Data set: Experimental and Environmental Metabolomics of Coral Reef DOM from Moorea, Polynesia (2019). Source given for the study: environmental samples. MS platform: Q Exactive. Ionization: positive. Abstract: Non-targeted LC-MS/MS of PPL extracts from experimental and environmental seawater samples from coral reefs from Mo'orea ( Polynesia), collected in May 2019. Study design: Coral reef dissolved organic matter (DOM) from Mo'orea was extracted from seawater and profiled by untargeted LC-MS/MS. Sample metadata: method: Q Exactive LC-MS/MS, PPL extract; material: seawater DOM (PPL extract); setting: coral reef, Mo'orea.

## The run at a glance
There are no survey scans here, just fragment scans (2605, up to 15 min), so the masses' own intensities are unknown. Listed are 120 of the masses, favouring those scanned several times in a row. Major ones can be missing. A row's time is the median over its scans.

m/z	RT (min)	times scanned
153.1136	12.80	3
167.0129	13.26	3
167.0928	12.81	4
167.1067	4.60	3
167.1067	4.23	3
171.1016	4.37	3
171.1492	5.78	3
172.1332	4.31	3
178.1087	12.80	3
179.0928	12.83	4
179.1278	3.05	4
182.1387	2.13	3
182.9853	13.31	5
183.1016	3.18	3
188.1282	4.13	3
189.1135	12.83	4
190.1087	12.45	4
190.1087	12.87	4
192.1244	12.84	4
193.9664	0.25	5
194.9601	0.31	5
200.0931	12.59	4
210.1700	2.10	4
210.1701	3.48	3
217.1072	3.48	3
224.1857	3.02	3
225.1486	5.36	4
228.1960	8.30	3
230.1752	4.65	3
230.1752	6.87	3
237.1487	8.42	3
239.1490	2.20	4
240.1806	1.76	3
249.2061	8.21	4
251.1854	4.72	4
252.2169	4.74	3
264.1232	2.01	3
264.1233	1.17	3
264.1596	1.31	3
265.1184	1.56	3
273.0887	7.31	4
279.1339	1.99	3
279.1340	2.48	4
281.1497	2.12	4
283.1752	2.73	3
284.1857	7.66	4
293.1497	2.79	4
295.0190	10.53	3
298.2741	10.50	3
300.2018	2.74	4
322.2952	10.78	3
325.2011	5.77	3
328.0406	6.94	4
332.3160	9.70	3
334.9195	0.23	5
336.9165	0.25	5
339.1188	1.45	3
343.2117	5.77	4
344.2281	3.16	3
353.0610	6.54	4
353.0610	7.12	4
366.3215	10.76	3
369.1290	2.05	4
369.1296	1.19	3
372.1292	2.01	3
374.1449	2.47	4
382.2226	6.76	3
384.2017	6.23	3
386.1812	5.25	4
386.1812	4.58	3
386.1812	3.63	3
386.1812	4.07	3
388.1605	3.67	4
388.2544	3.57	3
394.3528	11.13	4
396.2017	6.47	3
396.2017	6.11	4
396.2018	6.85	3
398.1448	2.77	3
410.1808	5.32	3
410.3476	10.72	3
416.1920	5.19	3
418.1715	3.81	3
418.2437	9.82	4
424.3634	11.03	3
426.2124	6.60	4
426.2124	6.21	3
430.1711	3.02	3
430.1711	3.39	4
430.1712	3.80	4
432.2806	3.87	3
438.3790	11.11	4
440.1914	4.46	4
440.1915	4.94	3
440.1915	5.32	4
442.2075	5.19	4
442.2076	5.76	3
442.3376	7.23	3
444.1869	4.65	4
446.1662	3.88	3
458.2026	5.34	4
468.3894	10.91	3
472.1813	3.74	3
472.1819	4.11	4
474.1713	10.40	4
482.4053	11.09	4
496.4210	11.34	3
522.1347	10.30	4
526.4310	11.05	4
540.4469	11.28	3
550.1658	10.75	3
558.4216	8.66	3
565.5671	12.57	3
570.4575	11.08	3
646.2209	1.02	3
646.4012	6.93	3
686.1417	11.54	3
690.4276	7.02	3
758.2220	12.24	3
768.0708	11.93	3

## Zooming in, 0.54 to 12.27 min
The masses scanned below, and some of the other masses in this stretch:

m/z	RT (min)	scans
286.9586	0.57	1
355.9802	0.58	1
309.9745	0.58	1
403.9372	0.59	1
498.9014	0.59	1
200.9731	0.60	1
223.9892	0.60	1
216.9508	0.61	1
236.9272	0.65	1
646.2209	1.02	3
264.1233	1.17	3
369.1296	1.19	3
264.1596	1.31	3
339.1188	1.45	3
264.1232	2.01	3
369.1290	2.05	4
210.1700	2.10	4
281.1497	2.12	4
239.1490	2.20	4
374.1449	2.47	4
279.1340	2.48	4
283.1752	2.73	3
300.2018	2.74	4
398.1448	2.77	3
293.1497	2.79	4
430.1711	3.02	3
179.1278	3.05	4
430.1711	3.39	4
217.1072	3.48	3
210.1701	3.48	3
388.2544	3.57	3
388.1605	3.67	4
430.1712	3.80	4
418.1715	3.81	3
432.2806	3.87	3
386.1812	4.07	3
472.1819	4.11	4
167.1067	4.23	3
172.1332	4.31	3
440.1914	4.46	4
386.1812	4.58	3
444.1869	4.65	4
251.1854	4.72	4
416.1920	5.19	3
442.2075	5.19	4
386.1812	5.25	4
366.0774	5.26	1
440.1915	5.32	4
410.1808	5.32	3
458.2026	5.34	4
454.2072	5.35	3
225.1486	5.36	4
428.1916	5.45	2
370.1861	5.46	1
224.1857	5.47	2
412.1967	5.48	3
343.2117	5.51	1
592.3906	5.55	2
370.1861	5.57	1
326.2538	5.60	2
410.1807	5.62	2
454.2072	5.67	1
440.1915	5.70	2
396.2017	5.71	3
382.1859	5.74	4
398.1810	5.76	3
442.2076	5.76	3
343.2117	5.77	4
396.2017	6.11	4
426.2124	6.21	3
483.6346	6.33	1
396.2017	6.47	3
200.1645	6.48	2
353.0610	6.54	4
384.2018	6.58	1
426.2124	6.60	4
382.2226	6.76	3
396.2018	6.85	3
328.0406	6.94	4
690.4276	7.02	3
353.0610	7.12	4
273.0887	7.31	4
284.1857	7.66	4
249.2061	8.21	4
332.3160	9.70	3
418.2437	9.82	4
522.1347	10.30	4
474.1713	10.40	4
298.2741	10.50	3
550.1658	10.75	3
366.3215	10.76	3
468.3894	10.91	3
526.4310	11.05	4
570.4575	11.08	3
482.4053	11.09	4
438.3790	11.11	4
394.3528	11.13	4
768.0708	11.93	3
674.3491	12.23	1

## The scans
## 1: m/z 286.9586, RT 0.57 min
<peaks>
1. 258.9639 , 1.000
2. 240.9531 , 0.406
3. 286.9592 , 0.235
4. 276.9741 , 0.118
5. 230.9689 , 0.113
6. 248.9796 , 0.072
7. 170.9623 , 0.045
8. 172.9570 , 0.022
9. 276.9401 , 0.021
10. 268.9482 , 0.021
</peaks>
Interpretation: Reads as inorganic or metal-containing ion. Estimated probability 0.80.

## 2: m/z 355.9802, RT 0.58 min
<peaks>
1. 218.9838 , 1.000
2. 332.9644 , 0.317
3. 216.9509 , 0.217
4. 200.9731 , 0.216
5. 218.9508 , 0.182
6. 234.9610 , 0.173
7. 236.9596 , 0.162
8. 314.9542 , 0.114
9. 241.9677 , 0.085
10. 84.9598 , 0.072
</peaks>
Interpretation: Reads as inorganic or metal-containing ion. Estimated probability 0.80.

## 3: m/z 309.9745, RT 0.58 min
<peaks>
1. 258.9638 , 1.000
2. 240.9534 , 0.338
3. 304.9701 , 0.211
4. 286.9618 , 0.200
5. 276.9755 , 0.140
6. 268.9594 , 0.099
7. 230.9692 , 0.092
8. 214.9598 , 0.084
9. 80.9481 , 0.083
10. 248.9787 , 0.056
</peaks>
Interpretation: Reads as inorganic or metal-containing ion. Estimated probability 0.80.

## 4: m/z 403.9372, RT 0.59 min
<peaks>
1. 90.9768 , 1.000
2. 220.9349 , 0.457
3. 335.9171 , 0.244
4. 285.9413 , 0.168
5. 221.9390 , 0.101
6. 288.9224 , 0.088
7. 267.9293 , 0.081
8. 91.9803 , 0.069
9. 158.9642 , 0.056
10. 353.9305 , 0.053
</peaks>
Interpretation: Reads as inorganic or metal-containing ion. Estimated probability 0.80.

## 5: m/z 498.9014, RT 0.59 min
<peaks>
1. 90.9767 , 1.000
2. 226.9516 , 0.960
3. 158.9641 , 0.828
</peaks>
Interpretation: Reads as salt cluster ion. Estimated probability 0.96.

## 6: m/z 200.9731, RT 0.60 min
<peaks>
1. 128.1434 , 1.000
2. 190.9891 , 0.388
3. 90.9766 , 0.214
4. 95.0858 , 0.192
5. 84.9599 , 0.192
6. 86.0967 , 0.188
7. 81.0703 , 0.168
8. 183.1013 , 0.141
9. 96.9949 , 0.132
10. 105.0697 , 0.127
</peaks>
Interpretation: Likely calcium adduct ion: CaC8H3NO3+. A better scan would help confirm this. Estimated probability 0.91.

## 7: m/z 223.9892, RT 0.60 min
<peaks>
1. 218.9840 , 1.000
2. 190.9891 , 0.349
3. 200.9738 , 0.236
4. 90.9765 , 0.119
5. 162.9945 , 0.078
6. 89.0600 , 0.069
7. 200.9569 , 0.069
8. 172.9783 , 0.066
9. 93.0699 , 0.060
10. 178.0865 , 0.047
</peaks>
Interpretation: Reads as metal adduct ion. Estimated probability 0.58.

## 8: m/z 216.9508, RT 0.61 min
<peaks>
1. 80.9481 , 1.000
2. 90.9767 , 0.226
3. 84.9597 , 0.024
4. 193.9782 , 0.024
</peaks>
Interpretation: Reads as inorganic or metal-containing ion. Estimated probability 0.80.

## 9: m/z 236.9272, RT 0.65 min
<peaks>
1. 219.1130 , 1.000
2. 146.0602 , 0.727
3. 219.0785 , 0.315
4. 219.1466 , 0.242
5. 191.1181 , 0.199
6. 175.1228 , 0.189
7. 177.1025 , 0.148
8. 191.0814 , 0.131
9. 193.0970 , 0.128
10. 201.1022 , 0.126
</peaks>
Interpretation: No formula scored well. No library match.

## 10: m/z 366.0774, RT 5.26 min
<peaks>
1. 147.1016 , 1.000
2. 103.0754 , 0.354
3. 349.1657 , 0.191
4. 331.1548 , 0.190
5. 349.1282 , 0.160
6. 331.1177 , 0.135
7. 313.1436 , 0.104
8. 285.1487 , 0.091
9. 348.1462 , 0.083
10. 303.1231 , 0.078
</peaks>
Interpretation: Small ions: 147.1016 C7H15O3+, 103.0754 C5H11O2+. No formula scored well. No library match.

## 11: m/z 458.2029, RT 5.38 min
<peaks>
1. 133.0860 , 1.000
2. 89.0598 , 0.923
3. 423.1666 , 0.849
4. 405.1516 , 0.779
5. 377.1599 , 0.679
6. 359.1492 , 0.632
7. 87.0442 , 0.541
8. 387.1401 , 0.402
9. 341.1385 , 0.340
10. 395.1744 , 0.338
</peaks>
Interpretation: Composition C21H32NO10+; not identified further. Estimated probability 0.99.
Peak formulas, by exact mass: 377.1599 C20H25O7+; 359.1492 C20H23O6+; 341.1385 C20H21O5+; 133.0860 C6H13O3+; 89.0598 C4H9O2+; 87.0442 C4H7O2+

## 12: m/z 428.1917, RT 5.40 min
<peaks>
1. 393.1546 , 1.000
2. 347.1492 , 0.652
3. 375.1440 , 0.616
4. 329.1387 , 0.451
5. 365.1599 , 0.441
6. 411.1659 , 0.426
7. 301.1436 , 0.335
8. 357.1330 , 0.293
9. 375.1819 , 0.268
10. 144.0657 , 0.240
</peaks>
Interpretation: Composition C20H30NO9+; not identified further. Estimated probability 1.00.
Peak formulas, by exact mass: 411.1659 C20H27O9+ (NH3 lost); 393.1546 C20H25O8+ (H2O + NH3 lost); 375.1440 C20H23O7+ (2 H2O + NH3 lost); 365.1599 C19H25O7+ (CH5NO2 lost); 357.1330 C20H21O6+; 347.1492 C19H23O6+; 329.1387 C19H21O5+; 301.1436 C18H21O4+

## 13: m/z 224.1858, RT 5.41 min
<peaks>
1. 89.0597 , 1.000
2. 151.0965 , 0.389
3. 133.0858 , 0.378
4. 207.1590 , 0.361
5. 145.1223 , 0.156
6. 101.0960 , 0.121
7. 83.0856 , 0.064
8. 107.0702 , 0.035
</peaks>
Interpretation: Triethylene glycol monobutyl ether, CCCCOCCOCCOCCO; C10H22O4, [M+NH4]+. No standard was run. Estimated probability 0.96. Likely class: Organooxygen compounds.
Peak formulas, by exact mass: 207.1590 C10H23O4+ (NH3 lost); 151.0965 C6H15O4+ (C4H11N lost); 145.1223 C8H17O2+; 101.0960 C6H13O+; 89.0597 C4H9O2+; 83.0856 C6H11+
Ranked candidates for C10H22O4 [M+NH4]+: Triethylene glycol monobutyl ether, CCCCOCCOCCOCCO: 0.96; something else: 0.04

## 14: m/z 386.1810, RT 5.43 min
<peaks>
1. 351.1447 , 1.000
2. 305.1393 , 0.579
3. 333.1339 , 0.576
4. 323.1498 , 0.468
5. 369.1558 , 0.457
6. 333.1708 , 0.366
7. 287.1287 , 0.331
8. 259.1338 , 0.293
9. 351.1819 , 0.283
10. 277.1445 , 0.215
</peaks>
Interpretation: C18H28NO8+; most likely C18H24O8 as [M+NH4]+. No structure assigned. Estimated probability 0.97.
Peak formulas, by exact mass: 369.1558 C18H25O8+ (NH3 lost); 351.1447 C18H23O7+ (H2O + NH3 lost); 333.1339 C18H21O6+ (2 H2O + NH3 lost); 323.1498 C17H23O6+ (CH5NO2 lost); 305.1393 C17H21O5+; 287.1287 C17H19O4+; 277.1445 C16H21O4+; 259.1338 C16H19O3+

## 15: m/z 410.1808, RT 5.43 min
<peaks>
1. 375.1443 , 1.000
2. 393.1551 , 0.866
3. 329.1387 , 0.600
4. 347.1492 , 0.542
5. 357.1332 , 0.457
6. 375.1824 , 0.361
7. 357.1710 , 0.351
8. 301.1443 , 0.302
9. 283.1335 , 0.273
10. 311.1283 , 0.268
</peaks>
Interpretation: C20H28NO8+; most likely C20H24O8 as [M+NH4]+. No structure assigned. Estimated probability 0.95.
Peak formulas, by exact mass: 393.1551 C20H25O8+ (NH3 lost); 375.1443 C20H23O7+ (H2O + NH3 lost); 357.1332 C20H21O6+ (2 H2O + NH3 lost); 347.1492 C19H23O6+ (CH5NO2 lost); 329.1387 C19H21O5+; 311.1283 C19H19O4+; 301.1443 C18H21O4+; 283.1335 C18H19O3+

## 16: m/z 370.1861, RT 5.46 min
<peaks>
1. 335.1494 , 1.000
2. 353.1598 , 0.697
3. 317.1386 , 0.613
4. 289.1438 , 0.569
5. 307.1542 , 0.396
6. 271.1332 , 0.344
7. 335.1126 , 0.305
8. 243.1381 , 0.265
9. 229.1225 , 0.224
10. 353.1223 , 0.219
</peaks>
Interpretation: C18H28NO7+; most likely C18H24O7 as [M+NH4]+. No structure assigned. Estimated probability 0.99.
Peak formulas, by exact mass: 353.1598 C18H25O7+ (NH3 lost); 335.1494 C18H23O6+ (H2O + NH3 lost); 317.1386 C18H21O5+ (2 H2O + NH3 lost); 307.1542 C17H23O5+ (CH5NO2 lost); 289.1438 C17H21O4+; 271.1332 C17H19O3+; 243.1381 C16H19O2+; 229.1225 C15H17O2+

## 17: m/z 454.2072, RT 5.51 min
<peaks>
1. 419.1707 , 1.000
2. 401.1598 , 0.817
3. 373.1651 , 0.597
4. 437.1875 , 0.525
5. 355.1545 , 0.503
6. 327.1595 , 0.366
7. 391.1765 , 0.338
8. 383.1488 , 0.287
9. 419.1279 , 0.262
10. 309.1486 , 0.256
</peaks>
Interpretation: C22H32NO9+; most likely C22H28O9 as [M+NH4]+. No structure assigned. Estimated probability 0.95.
Peak formulas, by exact mass: 419.1707 C22H27O8+ (H2O + NH3 lost); 401.1598 C22H25O7+ (2 H2O + NH3 lost); 391.1765 C21H27O7+ (CH5NO2 lost); 383.1488 C22H23O6+; 373.1651 C21H25O6+; 355.1545 C21H23O5+; 327.1595 C20H23O4+; 309.1486 C20H21O3+

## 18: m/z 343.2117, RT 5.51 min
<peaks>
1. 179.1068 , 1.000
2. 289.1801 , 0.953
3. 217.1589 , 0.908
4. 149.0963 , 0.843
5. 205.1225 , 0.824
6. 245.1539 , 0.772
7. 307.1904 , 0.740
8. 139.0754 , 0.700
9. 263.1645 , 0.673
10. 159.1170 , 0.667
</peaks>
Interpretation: C18H31O6+; most likely C18H30O6 as [M+H]+. No structure assigned. Estimated probability 0.91.
Peak formulas, by exact mass: 307.1904 C18H27O4+ (2 H2O lost); 289.1801 C18H25O3+ (3 H2O lost); 263.1645 C16H23O3+; 245.1539 C16H21O2+; 217.1589 C15H21O+; 179.1068 C11H15O2+; 159.1170 C12H15+; 149.0963 C10H13O+; 139.0754 C8H11O2+

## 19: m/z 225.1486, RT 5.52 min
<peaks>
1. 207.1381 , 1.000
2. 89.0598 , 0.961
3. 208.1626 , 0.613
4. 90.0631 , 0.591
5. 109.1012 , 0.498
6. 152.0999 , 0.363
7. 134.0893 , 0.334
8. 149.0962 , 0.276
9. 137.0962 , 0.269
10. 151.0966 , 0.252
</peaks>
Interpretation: C13H21O3+; most likely C13H20O3 as [M+H]+. No structure assigned. Estimated probability 0.99.
Peak formulas, by exact mass: 207.1381 C13H19O2+ (H2O lost); 149.0962 C10H13O+ (C3H8O2 lost); 137.0962 C9H13O+ (C4H8O2 lost); 109.1012 C8H13+

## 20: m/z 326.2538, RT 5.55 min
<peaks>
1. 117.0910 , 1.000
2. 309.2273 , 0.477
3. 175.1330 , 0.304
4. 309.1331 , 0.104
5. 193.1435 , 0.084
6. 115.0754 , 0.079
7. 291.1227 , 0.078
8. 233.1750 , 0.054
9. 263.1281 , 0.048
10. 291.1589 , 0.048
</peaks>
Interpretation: C15H36NO6+; most likely C15H32O6 as [M+NH4]+. No structure assigned. Estimated probability 1.00.
Peak formulas, by exact mass: 309.2273 C15H33O6+ (NH3 lost); 233.1750 C12H25O4+; 193.1435 C9H21O4+; 175.1330 C9H19O3+; 117.0910 C6H13O2+; 115.0754 C6H11O2+

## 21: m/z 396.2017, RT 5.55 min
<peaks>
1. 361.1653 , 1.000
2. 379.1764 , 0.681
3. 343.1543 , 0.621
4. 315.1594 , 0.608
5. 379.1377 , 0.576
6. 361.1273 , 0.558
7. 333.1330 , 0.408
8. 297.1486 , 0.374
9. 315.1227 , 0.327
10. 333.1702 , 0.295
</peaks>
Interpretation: C20H30NO7+; most likely C20H26O7 as [M+NH4]+. No structure assigned. Estimated probability 0.98.
Peak formulas, by exact mass: 379.1764 C20H27O7+ (NH3 lost); 361.1653 C20H25O6+ (H2O + NH3 lost); 343.1543 C20H23O5+ (2 H2O + NH3 lost); 333.1702 C19H25O5+ (CH5NO2 lost); 333.1330 C18H21O6+; 315.1594 C19H23O4+; 315.1227 C18H19O5+; 297.1486 C19H21O3+

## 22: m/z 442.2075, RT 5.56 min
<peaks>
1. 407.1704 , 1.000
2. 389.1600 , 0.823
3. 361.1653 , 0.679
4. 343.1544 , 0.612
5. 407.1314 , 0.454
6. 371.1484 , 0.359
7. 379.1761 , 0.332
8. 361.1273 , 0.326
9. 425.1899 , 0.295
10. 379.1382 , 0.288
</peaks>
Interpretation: C21H32NO9+; most likely C21H28O9 as [M+NH4]+. No structure assigned. Estimated probability 0.99.
Peak formulas, by exact mass: 407.1704 C21H27O8+ (H2O + NH3 lost); 389.1600 C21H25O7+ (2 H2O + NH3 lost); 379.1761 C20H27O7+ (CH5NO2 lost); 379.1382 C19H23O8+; 371.1484 C21H23O6+; 361.1653 C20H25O6+; 343.1544 C20H23O5+

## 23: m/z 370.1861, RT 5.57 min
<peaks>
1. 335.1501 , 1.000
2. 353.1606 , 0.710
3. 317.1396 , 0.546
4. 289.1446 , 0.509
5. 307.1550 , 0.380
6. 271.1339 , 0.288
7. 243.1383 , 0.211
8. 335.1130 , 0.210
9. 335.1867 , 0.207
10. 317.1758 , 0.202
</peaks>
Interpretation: C18H28NO7+; most likely C18H24O7 as [M+NH4]+. No structure assigned. Estimated probability 0.99.
Peak formulas, by exact mass: 353.1606 C18H25O7+ (NH3 lost); 335.1501 C18H23O6+ (H2O + NH3 lost); 317.1396 C18H21O5+ (2 H2O + NH3 lost); 307.1550 C17H23O5+ (CH5NO2 lost); 289.1446 C17H21O4+; 271.1339 C17H19O3+; 243.1383 C16H19O2+

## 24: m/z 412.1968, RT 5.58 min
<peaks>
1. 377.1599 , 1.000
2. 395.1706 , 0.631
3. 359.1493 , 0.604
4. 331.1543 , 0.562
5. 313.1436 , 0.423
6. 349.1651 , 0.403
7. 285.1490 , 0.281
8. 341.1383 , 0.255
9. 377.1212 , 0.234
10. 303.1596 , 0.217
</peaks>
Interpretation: C20H30NO8+; most likely C20H26O8 as [M+NH4]+. No structure assigned. Estimated probability 0.98.
Peak formulas, by exact mass: 395.1706 C20H27O8+ (NH3 lost); 377.1599 C20H25O7+ (H2O + NH3 lost); 359.1493 C20H23O6+ (2 H2O + NH3 lost); 349.1651 C19H25O6+ (CH5NO2 lost); 341.1383 C20H21O5+; 331.1543 C19H23O5+; 313.1436 C19H21O4+; 303.1596 C18H23O4+; 285.1490 C18H21O3+

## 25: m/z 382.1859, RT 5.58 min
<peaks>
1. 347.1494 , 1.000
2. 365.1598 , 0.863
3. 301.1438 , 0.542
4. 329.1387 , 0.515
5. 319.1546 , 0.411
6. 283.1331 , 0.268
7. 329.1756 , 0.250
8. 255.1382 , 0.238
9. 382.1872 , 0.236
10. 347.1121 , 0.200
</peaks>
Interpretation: C19H28NO7+; most likely C19H24O7 as [M+NH4]+. No structure assigned. Estimated probability 0.98.
Peak formulas, by exact mass: 382.1872 precursor; 365.1598 C19H25O7+ (NH3 lost); 347.1494 C19H23O6+ (H2O + NH3 lost); 329.1387 C19H21O5+ (2 H2O + NH3 lost); 319.1546 C18H23O5+ (CH5NO2 lost); 301.1438 C18H21O4+; 283.1331 C18H19O3+; 255.1382 C17H19O2+

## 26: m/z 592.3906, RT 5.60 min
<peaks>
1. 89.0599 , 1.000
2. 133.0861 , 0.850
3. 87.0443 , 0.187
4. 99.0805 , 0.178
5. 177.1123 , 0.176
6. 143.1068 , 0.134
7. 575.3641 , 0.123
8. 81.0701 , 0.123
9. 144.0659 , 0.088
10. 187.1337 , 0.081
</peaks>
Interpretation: C26H58NO13+; most likely C26H54O13 as [M+NH4]+. No structure assigned. Estimated probability 0.97. Likely class: Organooxygen compounds.
Peak formulas, by exact mass: 575.3641 C26H55O13+ (NH3 lost); 187.1337 C10H19O3+; 177.1123 C8H17O4+; 143.1068 C8H15O2+; 133.0861 C6H13O3+; 99.0805 C6H11O+; 89.0599 C4H9O2+; 87.0443 C4H7O2+; 81.0701 C6H9+

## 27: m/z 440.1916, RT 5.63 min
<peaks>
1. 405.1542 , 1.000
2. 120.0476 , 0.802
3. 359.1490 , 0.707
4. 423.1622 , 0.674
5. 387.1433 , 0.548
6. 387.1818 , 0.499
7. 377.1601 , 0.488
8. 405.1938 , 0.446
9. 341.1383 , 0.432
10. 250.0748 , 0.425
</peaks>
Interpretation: C21H30NO9+; most likely C21H26O9 as [M+NH4]+. No structure assigned. Estimated probability 0.97.
Peak formulas, by exact mass: 405.1542 C21H25O8+ (H2O + NH3 lost); 387.1433 C21H23O7+ (2 H2O + NH3 lost); 377.1601 C20H25O7+ (CH5NO2 lost); 359.1490 C20H23O6+; 341.1383 C20H21O5+

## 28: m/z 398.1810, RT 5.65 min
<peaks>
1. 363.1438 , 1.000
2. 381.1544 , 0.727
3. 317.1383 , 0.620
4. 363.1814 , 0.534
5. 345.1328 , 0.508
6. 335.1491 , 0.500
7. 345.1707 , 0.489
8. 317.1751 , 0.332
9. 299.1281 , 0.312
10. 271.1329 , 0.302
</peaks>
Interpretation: C19H28NO8+; most likely C19H24O8 as [M+NH4]+. No structure assigned. Estimated probability 0.98.
Peak formulas, by exact mass: 381.1544 C19H25O8+ (NH3 lost); 363.1438 C19H23O7+ (H2O + NH3 lost); 345.1328 C19H21O6+ (2 H2O + NH3 lost); 335.1491 C18H23O6+ (CH5NO2 lost); 317.1383 C18H21O5+; 299.1281 C18H19O4+; 271.1329 C17H19O3+

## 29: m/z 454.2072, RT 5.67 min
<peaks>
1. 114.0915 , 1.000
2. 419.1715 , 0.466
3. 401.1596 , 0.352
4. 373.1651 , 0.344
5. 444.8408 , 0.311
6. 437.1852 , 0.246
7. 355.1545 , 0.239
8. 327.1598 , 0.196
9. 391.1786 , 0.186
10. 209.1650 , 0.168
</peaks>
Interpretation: Composition C22H32NO9+; not identified further. Estimated probability 0.98.
Peak formulas, by exact mass: 419.1715 C22H27O8+ (H2O + NH3 lost); 401.1596 C22H25O7+ (2 H2O + NH3 lost); 373.1651 C21H25O6+; 355.1545 C21H23O5+; 327.1598 C20H23O4+

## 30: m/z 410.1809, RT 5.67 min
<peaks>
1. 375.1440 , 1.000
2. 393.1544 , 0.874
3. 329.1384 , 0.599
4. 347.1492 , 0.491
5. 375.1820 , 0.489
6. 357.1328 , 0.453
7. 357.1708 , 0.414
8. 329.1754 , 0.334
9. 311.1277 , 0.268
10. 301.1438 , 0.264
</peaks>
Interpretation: C20H28NO8+; most likely C20H24O8 as [M+NH4]+. No structure assigned. Estimated probability 0.96.
Peak formulas, by exact mass: 393.1544 C20H25O8+ (NH3 lost); 375.1440 C20H23O7+ (H2O + NH3 lost); 357.1328 C20H21O6+ (2 H2O + NH3 lost); 347.1492 C19H23O6+ (CH5NO2 lost); 329.1384 C19H21O5+; 311.1277 C19H19O4+; 301.1438 C18H21O4+

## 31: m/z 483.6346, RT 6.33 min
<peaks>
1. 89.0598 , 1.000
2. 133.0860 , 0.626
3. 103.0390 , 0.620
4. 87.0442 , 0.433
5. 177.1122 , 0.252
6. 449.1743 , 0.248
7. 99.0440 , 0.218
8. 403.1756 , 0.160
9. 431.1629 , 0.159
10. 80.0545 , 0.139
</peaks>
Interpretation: Small ions: 133.0860 C6H13O3+, 103.0390 C4H7O3+, 99.0440 C5H7O2+, 89.0598 C4H9O2+, 87.0442 C4H7O2+. No formula scored well. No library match.

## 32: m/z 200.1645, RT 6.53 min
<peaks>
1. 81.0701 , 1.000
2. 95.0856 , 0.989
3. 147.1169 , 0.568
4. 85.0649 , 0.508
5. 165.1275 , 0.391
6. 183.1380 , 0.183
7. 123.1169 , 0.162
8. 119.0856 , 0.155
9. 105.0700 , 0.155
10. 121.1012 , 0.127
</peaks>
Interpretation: Composition C11H22NO2+; not identified further. Estimated probability 0.96.
Peak formulas, by exact mass: 183.1380 C11H19O2+ (NH3 lost); 165.1275 C11H17O+ (H2O + NH3 lost); 147.1169 C11H15+ (2 H2O + NH3 lost); 123.1169 C9H15+ (C2H7NO2 lost); 121.1012 C9H13+; 119.0856 C9H11+; 105.0700 C8H9+; 95.0856 C7H11+; 85.0649 C5H9O+; 81.0701 C6H9+

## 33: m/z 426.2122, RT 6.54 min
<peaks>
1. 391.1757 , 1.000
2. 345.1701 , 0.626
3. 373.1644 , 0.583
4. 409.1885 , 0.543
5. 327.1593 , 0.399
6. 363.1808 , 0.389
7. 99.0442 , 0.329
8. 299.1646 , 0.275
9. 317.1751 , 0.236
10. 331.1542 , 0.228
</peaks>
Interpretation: C21H32NO8+; most likely C21H28O8 as [M+NH4]+. No structure assigned. Estimated probability 0.97.
Peak formulas, by exact mass: 391.1757 C21H27O7+ (H2O + NH3 lost); 373.1644 C21H25O6+ (2 H2O + NH3 lost); 363.1808 C20H27O6+ (CH5NO2 lost); 345.1701 C20H25O5+; 331.1542 C19H23O5+; 327.1593 C20H23O4+; 317.1751 C19H25O4+; 299.1646 C19H23O3+; 99.0442 C5H7O2+

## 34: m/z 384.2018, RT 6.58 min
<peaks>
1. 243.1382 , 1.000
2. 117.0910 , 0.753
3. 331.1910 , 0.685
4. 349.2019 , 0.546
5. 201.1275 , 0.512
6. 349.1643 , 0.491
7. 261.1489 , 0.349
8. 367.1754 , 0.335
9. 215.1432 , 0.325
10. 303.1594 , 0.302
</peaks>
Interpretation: C19H30NO7+; most likely C19H26O7 as [M+NH4]+. No structure assigned. Estimated probability 0.98.
Peak formulas, by exact mass: 367.1754 C19H27O7+ (NH3 lost); 349.1643 C19H25O6+ (H2O + NH3 lost); 303.1594 C18H23O4+; 261.1489 C16H21O3+; 243.1382 C16H19O2+; 215.1432 C15H19O+; 201.1275 C14H17O+; 117.0910 C6H13O2+

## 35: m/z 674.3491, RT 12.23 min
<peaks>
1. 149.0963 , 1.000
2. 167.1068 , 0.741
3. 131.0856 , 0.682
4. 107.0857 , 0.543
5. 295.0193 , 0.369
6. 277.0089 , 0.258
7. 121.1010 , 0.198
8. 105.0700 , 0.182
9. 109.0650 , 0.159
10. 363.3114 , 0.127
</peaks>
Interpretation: Small ions: 167.1068 C10H15O2+, 149.0963 C10H13O+, 131.0856 C10H11+, 121.1010 C9H13+, 109.0650 C7H9O+, 107.0857 C8H11+, 105.0700 C8H9+. Tentative formulas, best first: C27H58NNaO14P+ 0.09. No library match.

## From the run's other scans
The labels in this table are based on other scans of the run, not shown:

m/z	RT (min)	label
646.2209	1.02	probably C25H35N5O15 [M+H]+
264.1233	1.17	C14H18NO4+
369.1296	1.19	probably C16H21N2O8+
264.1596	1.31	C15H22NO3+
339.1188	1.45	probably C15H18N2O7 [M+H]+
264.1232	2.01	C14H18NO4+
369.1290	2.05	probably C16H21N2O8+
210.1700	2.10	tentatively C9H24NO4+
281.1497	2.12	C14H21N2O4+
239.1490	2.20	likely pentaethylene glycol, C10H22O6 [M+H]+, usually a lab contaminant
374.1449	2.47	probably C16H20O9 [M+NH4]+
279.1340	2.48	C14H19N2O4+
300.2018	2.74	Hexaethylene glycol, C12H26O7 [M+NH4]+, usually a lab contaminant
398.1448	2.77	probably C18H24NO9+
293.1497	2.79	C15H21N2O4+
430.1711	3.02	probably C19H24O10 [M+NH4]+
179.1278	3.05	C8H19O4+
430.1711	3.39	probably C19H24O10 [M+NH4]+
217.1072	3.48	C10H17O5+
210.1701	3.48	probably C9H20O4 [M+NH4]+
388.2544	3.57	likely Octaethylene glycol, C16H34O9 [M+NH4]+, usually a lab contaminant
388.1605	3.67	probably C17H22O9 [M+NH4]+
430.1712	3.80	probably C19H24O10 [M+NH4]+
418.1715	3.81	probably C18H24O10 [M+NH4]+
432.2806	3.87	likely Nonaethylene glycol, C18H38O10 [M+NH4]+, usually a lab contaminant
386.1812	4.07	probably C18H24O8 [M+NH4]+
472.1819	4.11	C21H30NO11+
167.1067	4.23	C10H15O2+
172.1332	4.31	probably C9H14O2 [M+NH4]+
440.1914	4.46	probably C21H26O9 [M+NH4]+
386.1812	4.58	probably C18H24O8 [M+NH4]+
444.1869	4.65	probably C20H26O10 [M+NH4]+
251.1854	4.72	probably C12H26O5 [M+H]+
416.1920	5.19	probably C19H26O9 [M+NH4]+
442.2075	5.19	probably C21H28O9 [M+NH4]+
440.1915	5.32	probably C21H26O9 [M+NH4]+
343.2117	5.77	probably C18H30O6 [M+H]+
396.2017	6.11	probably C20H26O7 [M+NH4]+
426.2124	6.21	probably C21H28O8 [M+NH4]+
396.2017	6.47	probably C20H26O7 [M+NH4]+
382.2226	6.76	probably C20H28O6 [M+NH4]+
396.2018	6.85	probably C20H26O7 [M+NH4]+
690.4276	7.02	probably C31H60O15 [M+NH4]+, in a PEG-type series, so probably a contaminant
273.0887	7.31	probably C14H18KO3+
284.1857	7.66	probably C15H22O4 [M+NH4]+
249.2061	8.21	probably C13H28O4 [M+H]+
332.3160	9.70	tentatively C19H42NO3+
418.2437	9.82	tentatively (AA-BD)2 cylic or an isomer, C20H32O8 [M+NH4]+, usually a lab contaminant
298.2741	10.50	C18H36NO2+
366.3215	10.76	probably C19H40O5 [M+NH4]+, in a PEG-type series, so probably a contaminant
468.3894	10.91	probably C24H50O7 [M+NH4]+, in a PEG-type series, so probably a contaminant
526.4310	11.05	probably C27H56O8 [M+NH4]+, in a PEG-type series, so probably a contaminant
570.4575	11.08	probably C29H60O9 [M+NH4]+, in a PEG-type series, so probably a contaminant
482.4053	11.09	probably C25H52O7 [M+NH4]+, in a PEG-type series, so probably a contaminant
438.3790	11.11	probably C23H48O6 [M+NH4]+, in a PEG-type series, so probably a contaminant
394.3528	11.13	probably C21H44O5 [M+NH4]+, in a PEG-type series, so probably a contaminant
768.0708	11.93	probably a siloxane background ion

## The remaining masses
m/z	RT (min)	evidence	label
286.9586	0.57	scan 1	probably an inorganic or metal-containing ion
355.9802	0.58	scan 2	probably an inorganic or metal-containing ion
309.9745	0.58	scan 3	probably an inorganic or metal-containing ion
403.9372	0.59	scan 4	probably an inorganic or metal-containing ion
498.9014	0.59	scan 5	probably a salt cluster ion
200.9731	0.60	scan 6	probably a calcium adduct ion
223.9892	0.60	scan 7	probably a metal adduct ion
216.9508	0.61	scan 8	probably an inorganic or metal-containing ion
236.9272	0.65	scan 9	unknown
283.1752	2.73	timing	probably [M+H]+ of the molecule that gives 300.2018 (Hexaethylene glycol), usually a lab contaminant
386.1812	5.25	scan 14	probably C18H24O8 [M+NH4]+
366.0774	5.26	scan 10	unknown
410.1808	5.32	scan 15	probably C20H24O8 [M+NH4]+
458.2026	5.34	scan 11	C21H32NO10+
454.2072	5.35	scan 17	probably C22H28O9 [M+NH4]+
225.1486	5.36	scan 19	probably C13H20O3 [M+H]+
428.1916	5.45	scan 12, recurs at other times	C20H30NO9+ (perhaps background, or a peak's tail)
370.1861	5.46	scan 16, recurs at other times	probably C18H24O7 [M+NH4]+ (perhaps background, or a peak's tail)
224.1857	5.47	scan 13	Triethylene glycol monobutyl ether, C10H22O4 [M+NH4]+, usually a lab contaminant
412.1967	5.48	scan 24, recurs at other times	probably C20H26O8 [M+NH4]+ (perhaps background, or a peak's tail)
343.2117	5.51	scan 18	probably C18H30O6 [M+H]+
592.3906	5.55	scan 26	probably C26H54O13 [M+NH4]+, in a PEG-type series, so probably a contaminant
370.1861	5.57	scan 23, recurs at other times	probably C18H24O7 [M+NH4]+ (perhaps background, or a peak's tail)
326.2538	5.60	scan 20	probably C15H32O6 [M+NH4]+
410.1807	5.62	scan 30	probably C20H24O8 [M+NH4]+
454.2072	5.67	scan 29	C22H32NO9+
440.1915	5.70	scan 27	probably C21H26O9 [M+NH4]+
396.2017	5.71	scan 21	probably C20H26O7 [M+NH4]+
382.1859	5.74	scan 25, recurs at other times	probably C19H24O7 [M+NH4]+ (perhaps background, or a peak's tail)
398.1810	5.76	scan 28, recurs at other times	probably C19H24O8 [M+NH4]+ (perhaps background, or a peak's tail)
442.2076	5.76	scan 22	probably C21H28O9 [M+NH4]+
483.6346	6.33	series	probably a PEG-type polymer or detergent, one of a series with steps of C2H4O
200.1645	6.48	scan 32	C11H22NO2+
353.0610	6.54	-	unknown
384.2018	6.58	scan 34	probably C19H26O7 [M+NH4]+
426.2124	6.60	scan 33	probably C21H28O8 [M+NH4]+
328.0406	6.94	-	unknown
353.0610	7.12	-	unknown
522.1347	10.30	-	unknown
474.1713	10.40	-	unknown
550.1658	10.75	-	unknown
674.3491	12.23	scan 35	unknown

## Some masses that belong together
- At 2.74 min, 2 masses probably come from one molecule, Hexaethylene glycol (C12H26O7), usually a lab contaminant: 300.2018 [M+NH4]+ and 283.1752 [M+H]+.